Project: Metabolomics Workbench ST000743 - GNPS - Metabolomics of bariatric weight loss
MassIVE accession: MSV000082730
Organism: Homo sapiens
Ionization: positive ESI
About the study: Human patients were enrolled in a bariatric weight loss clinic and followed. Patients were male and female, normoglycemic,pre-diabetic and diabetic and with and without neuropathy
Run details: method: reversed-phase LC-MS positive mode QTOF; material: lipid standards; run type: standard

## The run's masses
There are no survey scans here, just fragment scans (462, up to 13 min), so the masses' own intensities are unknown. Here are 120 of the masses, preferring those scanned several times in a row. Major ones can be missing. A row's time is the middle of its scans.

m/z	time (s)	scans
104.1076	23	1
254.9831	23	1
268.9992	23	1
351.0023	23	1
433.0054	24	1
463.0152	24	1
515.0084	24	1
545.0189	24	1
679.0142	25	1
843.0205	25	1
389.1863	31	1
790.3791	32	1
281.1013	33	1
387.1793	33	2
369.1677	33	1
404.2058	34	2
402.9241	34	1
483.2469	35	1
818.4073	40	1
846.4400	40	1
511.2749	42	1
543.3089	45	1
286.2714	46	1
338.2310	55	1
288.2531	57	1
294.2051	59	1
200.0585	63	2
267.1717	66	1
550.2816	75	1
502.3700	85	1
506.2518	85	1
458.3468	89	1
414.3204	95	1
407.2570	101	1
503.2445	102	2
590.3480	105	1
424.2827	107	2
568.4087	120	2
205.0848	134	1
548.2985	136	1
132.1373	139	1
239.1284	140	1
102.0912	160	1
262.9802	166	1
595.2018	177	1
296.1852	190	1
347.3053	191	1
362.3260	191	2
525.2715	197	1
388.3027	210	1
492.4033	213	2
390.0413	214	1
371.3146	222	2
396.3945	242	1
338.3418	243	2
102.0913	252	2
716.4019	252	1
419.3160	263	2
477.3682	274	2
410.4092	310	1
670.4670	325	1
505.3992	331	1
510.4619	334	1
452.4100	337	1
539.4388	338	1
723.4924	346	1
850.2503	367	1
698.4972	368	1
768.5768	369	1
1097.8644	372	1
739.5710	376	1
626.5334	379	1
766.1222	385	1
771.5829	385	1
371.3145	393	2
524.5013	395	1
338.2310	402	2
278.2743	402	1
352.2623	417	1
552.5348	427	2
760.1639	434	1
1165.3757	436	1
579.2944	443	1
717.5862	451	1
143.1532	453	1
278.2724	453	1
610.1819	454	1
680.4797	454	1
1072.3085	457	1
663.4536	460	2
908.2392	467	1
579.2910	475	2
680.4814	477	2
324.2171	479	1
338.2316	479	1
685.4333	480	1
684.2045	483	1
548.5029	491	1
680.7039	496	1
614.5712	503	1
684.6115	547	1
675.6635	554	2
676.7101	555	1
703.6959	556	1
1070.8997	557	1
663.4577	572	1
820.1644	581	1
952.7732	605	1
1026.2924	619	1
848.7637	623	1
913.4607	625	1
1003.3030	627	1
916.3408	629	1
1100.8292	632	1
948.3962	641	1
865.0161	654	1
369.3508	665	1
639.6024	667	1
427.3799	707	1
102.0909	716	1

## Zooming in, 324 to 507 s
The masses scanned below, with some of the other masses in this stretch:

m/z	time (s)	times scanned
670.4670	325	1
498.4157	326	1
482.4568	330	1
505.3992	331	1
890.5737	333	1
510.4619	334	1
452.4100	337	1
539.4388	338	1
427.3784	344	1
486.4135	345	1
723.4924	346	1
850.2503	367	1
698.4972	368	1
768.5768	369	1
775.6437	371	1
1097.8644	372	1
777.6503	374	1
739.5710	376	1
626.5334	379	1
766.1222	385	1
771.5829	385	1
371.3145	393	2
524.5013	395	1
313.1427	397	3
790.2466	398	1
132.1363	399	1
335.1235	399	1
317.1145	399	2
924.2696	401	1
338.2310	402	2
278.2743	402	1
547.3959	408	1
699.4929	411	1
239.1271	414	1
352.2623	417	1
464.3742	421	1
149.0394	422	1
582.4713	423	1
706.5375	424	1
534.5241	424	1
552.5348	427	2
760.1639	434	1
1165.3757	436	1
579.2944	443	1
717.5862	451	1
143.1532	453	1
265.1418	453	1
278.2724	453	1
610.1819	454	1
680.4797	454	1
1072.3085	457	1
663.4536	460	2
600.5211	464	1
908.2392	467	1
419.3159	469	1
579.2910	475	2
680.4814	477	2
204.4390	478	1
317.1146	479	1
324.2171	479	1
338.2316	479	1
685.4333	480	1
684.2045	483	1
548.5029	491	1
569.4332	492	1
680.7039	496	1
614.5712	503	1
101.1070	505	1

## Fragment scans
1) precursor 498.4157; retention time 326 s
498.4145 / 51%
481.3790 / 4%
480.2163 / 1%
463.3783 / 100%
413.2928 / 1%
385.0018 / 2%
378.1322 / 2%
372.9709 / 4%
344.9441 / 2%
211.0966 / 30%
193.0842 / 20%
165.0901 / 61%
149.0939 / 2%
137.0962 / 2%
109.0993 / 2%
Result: Likely formula C29H52O5 ([M+NH4]+, ion C29H56NO5+).
Peaks: 498.4145 = C29H56NO5+ precursor; 463.3783 = C29H51O4+; 211.0966 = C11H15O4+; 193.0842 = C11H13O3+; 165.0901 = C10H13O2+

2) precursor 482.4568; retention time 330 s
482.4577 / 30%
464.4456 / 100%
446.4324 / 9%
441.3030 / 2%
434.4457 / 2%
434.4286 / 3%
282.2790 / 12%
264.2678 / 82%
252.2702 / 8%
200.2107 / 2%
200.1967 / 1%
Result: The fragments point to ceramide: Cer 18:1;O2/12:0, C30H59NO3, [M+H]+. Double-bond positions are not determined.
Peaks: 482.4577 = C30H60NO3+ precursor; 464.4456 = C30H58NO2+; 446.4324 = C30H56NO+; 282.2790 = C18H36NO+; 264.2678 = C18H34N+; 252.2702 = C17H34N+

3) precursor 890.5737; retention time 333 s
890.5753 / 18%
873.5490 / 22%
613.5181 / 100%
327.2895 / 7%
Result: Likely formula C46H81O13P ([M+NH4]+, ion C46H85NO13P+). Class: Glycerophospholipids.
Peaks: 890.5753 = C46H85NO13P+ precursor; 873.5490 = C46H82O13P+; 613.5181 = C40H69O4+; 327.2895 = C20H39O3+

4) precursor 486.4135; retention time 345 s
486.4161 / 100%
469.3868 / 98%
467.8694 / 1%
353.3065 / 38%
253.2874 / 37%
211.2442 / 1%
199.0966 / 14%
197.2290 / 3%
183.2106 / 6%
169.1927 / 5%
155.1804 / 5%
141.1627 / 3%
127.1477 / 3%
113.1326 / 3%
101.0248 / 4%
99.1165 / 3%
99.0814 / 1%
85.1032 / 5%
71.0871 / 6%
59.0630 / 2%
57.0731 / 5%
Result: Likely formula C28H52O5 ([M+NH4]+, ion C28H56NO5+).
Peaks: 486.4161 = C28H56NO5+ precursor; 469.3868 = C28H53O5+; 353.3065 = C22H41O3+; 253.2874 = C18H37+; 199.0966 = C10H15O4+; 183.2106 = C13H27+; 155.1804 = C11H23+

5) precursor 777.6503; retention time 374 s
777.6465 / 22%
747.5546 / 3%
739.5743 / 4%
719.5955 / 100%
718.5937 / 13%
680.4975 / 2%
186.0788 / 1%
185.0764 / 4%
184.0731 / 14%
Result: Tentatively the lipid PC O-35:1 (C43H86NO7P, [M+NH4]+).
Peaks: 777.6465 = C43H90N2O7P+ precursor; 719.5955 = C41H84O7P+; 184.0731 = C5H15NO4P+

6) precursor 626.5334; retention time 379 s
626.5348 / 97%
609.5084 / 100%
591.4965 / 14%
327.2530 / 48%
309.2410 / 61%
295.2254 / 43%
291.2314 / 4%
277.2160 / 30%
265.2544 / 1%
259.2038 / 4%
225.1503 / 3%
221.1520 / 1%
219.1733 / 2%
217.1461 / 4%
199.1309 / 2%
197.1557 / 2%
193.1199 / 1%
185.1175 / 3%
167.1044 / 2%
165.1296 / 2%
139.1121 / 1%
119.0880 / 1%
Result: Formula only (level 4): C37H68O6, [M+NH4]+.
Peaks: 626.5348 = C37H72NO6+ precursor; 609.5084 = C37H69O6+; 591.4965 = C37H67O5+; 327.2530 = C19H35O4+; 309.2410 = C19H33O3+; 295.2254 = C18H31O3+; 291.2314 = C19H31O2+; 277.2160 = C18H29O2+

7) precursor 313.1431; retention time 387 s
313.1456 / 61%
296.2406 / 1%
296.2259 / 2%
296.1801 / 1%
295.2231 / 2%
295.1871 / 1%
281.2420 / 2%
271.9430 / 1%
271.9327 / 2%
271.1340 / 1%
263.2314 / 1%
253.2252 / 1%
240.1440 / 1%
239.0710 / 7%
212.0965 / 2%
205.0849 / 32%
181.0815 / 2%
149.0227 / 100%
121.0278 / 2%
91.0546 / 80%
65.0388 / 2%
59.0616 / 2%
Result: [M+H]+ of C19H20O4; probably Benzyl butyl phthalate, CCCCOC(=O)c1ccccc1C(=O)OCc1ccccc1 or a near isomer. Class: Benzene and substituted derivatives.
Peaks: 313.1456 = C19H21O4+ precursor; 239.0710 = C15H11O3+; 205.0849 = C12H13O3+; 149.0227 = C8H5O3+; 91.0546 = C7H7+
Candidates for C19H20O4 [M+H]+, with the chance of each: 45% Benzyl butyl phthalate, CCCCOC(=O)c1ccccc1C(=O)OCc1ccccc1; 55% other

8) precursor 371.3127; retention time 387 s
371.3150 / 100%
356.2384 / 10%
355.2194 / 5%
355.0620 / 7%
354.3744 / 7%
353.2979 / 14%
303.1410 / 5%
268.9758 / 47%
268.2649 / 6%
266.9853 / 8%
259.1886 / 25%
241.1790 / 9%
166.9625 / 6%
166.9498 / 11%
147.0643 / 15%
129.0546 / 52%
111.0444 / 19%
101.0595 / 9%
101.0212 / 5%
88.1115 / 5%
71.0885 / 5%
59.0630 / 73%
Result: Likely formula C22H42O4 ([M+H]+, ion C22H43O4+).

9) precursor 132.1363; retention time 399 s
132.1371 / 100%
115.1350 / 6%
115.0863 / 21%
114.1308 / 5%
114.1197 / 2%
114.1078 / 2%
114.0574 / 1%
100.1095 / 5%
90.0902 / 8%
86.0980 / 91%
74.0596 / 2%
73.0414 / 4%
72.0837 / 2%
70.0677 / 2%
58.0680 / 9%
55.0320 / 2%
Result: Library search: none. No confident formula. By mass alone: 90.0902 C4H12NO+.

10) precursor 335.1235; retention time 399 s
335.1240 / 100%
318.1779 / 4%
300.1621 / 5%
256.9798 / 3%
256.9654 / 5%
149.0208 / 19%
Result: [M+Na]+ of C19H20O4; probably Benzyl butyl phthalate, CCCCOC(=O)c1ccccc1C(=O)OCc1ccccc1 or a near isomer. Class: Benzene and substituted derivatives. This ion alone may not settle the call.
Peaks: 335.1240 = C19H20NaO4+ precursor; 149.0208 = C6H6NaO3+

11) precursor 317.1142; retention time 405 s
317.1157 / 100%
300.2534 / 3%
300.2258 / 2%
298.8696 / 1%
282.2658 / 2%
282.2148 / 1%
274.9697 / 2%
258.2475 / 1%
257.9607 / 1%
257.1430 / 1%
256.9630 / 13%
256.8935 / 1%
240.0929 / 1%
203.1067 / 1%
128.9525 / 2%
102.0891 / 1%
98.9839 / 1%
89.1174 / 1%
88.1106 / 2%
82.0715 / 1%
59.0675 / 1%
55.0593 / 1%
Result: Tentative composition C16H22KO4+. This ion alone may not settle the call.

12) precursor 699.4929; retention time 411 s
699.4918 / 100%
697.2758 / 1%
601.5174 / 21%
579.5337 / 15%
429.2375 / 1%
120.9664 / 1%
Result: Likely formula C37H73O8P ([M+Na]+, ion C37H73NaO8P+). Class: Glycerophospholipids.
Peaks: 699.4918 = C37H73NaO8P+ precursor; 601.5174 = C37H70NaO4+; 579.5337 = C35H72NaO4+

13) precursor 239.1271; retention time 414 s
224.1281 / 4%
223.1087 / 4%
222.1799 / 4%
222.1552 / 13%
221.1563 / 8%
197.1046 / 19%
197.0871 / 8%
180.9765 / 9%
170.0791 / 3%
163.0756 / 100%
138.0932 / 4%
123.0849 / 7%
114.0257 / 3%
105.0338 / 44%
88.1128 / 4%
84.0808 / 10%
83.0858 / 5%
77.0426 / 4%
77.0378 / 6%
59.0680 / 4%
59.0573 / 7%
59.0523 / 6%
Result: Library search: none. No confident formula. By mass alone: 84.0808 C5H10N+, 83.0858 C6H11+.

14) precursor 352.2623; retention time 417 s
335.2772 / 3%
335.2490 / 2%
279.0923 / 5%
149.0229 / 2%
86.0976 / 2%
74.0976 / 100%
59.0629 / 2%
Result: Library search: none. Tentative formulas, best first: C24H34NO+ 0.78. Top candidate: [M+H]+ of C24H33NO. By mass alone: 74.0976 C4H12N+.

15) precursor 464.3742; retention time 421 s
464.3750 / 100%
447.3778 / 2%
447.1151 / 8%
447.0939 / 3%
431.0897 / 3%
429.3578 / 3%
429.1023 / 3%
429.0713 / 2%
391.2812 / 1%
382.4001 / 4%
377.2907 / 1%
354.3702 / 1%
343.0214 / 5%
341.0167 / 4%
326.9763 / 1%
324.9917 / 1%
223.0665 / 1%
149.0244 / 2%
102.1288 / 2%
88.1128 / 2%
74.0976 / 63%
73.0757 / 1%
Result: Tentative composition C28H50NO4+. Class: Steroids and steroid derivatives.
Peaks: 464.3750 = C28H50NO4+ precursor; 74.0976 = C4H12N+

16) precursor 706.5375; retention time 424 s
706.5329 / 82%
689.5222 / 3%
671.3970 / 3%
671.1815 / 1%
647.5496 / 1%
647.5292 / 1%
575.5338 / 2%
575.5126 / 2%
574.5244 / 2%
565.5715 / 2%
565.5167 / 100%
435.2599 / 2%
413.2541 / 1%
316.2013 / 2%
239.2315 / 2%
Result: PE 33:0, C38H76NO8P, [M+H]+; phosphatidylethanolamine by its class-specific fragments. Only the total of carbons and double bonds is known.
Peaks: 706.5329 = C38H77NO8P+ precursor; 565.5167 = C36H69O4+

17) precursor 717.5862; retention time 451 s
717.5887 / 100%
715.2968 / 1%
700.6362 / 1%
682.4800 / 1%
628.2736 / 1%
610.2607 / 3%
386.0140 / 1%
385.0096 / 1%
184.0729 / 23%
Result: [M+H]+ of SM 35:1;O2, C40H81N2O6P (rule-based lipid annotation).
Peaks: 717.5887 = C40H82N2O6P+ precursor; 184.0729 = C5H15NO4P+

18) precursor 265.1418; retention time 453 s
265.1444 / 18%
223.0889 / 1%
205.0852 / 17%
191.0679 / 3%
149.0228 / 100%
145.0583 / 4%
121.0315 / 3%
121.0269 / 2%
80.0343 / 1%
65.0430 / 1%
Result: Likely formula C15H20O4 ([M+H]+, ion C15H21O4+). Class: Benzene and substituted derivatives.
Peaks: 265.1444 = C15H21O4+ precursor; 205.0852 = C12H13O3+; 149.0228 = C8H5O3+
Candidates for C15H20O4 [M+H]+, with the chance of each: 44% CCCCOC(=O)c1ccccc1C(=O)OCCC; 56% other

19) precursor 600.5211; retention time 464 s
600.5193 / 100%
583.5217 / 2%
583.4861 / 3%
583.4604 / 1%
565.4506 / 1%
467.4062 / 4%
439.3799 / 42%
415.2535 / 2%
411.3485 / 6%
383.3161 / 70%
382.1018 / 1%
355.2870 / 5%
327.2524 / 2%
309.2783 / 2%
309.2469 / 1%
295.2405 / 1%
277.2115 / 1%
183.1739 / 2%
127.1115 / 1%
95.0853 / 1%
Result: [M+NH4]+ of TG 32:0, C35H66O6 (rule-based lipid annotation).
Peaks: 600.5193 = C35H70NO6+ precursor; 467.4062 = C29H55O4+; 439.3799 = C27H51O4+; 411.3485 = C25H47O4+; 383.3161 = C23H43O4+; 355.2870 = C21H39O4+

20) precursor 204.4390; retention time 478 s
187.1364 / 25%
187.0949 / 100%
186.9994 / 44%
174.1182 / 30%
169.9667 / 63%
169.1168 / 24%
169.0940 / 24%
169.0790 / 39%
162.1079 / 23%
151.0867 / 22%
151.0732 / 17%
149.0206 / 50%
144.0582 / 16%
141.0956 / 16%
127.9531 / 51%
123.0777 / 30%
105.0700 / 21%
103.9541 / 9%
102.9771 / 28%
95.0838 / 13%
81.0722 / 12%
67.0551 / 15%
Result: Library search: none. No confident formula.

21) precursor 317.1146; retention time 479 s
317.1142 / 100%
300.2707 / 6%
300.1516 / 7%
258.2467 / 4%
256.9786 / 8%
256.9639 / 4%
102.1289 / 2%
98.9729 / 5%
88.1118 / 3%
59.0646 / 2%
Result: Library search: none. No confident formula. By mass alone: 102.1289 C6H16N+, 88.1118 C5H14N+.

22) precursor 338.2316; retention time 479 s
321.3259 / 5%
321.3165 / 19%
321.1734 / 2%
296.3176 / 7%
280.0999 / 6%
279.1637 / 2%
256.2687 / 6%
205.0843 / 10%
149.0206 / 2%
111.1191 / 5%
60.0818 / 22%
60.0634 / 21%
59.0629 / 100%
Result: Tentative composition C19H32NO4+. The call may need more than this one scan.

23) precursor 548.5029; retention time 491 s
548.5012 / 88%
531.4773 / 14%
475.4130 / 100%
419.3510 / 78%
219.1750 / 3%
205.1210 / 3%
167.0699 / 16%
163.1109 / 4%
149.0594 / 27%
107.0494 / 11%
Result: The ion is C35H66NO3+. Class: Fatty Acyls.
Peaks: 548.5012 = C35H66NO3+ precursor; 531.4773 = C35H63O3+; 475.4130 = C31H55O3+; 419.3510 = C27H47O3+; 167.0699 = C9H11O3+; 149.0594 = C9H9O2+; 107.0494 = C7H7O+

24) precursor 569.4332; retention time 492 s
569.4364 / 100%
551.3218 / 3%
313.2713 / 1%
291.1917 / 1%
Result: The ion is C35H62KO3+. This ion alone may not settle the call.

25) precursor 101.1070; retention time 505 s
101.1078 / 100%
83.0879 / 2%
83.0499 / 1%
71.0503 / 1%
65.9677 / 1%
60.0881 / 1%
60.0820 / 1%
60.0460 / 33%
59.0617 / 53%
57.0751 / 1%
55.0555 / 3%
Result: Likely formula C5H12N2 ([M+H]+, ion C5H13N2+).
Peaks: 101.1078 = C5H13N2+ precursor; 59.0617 = C2H7N2+; 55.0555 = C4H7+

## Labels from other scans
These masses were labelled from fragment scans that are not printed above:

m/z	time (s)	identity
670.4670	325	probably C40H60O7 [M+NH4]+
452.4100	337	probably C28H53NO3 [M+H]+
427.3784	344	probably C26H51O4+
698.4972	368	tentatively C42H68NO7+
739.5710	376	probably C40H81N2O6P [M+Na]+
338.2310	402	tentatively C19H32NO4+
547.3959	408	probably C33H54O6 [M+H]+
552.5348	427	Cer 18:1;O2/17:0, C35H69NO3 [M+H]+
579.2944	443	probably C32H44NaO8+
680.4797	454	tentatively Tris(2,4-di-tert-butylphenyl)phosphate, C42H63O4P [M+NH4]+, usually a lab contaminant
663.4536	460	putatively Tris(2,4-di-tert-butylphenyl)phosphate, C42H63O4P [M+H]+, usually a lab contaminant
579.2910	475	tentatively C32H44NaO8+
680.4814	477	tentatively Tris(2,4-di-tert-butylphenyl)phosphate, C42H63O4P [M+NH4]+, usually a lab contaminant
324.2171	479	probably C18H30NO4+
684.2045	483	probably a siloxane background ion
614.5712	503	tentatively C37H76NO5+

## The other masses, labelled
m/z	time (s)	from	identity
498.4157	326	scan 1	probably C29H52O5 [M+NH4]+
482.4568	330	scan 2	Cer 18:1;O2/12:0, C30H59NO3 [M+H]+
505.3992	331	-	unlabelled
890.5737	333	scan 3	probably C46H81O13P [M+NH4]+
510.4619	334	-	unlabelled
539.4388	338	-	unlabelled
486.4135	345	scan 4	probably C28H52O5 [M+NH4]+
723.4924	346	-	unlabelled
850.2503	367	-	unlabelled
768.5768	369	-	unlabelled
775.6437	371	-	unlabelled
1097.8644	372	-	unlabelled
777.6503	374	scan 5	tentatively PC O-35:1, C43H86NO7P [M+NH4]+
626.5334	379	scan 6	probably C37H68O6 [M+NH4]+
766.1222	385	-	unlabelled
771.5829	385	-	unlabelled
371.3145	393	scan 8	probably C22H42O4 [M+H]+
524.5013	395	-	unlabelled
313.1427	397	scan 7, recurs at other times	likely Benzyl butyl phthalate or an isomer, C19H20O4 [M+H]+, usually a lab contaminant (perhaps background, or a peak's tail)
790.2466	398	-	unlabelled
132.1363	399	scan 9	unlabelled
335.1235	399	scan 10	likely Benzyl butyl phthalate or an isomer, C19H20O4 [M+Na]+, usually a lab contaminant
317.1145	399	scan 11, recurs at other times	tentatively C16H22KO4+ (perhaps background, or a peak's tail)
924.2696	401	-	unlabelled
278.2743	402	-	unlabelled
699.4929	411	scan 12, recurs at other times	probably C37H73O8P [M+Na]+ (perhaps background, or a peak's tail)
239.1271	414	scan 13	unlabelled
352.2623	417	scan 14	unlabelled
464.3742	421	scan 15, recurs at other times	tentatively C28H50NO4+ (perhaps background, or a peak's tail)
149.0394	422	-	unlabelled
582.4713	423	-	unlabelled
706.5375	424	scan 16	PE 33:0, C38H76NO8P [M+H]+
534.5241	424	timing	probably [M+H-H2O]+ of the molecule that gives 552.5348 (Cer 18:1;O2/17:0)
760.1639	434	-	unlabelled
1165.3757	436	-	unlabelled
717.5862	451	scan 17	SM 35:1;O2, C40H81N2O6P [M+H]+
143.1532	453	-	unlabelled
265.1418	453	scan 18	probably C15H20O4 [M+H]+
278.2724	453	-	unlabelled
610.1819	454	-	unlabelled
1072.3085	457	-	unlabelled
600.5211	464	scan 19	TG 32:0, C35H66O6 [M+NH4]+
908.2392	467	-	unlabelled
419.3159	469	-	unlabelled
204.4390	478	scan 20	unlabelled
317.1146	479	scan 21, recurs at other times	unlabelled (perhaps background, or a peak's tail)
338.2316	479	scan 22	tentatively C19H32NO4+
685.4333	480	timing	probably [M+Na]+ of the molecule that gives 680.4814 (tentatively Tris(2,4-di-tert-butylphenyl)phosphate), usually a lab contaminant
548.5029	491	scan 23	C35H66NO3+
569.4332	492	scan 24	probably C35H62KO3+
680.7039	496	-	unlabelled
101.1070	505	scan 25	probably C5H12N2 [M+H]+

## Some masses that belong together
- At 427 s, 2 masses probably come from one molecule, Cer 18:1;O2/17:0 (C35H69NO3): 552.5348 [M+H]+ and 534.5241 [M+H-H2O]+.
- At 477 s, 2 masses probably come from one molecule, tentatively Tris(2,4-di-tert-butylphenyl)phosphate (C42H63O4P), usually a lab contaminant: 680.4814 [M+NH4]+ and 685.4333 [M+Na]+.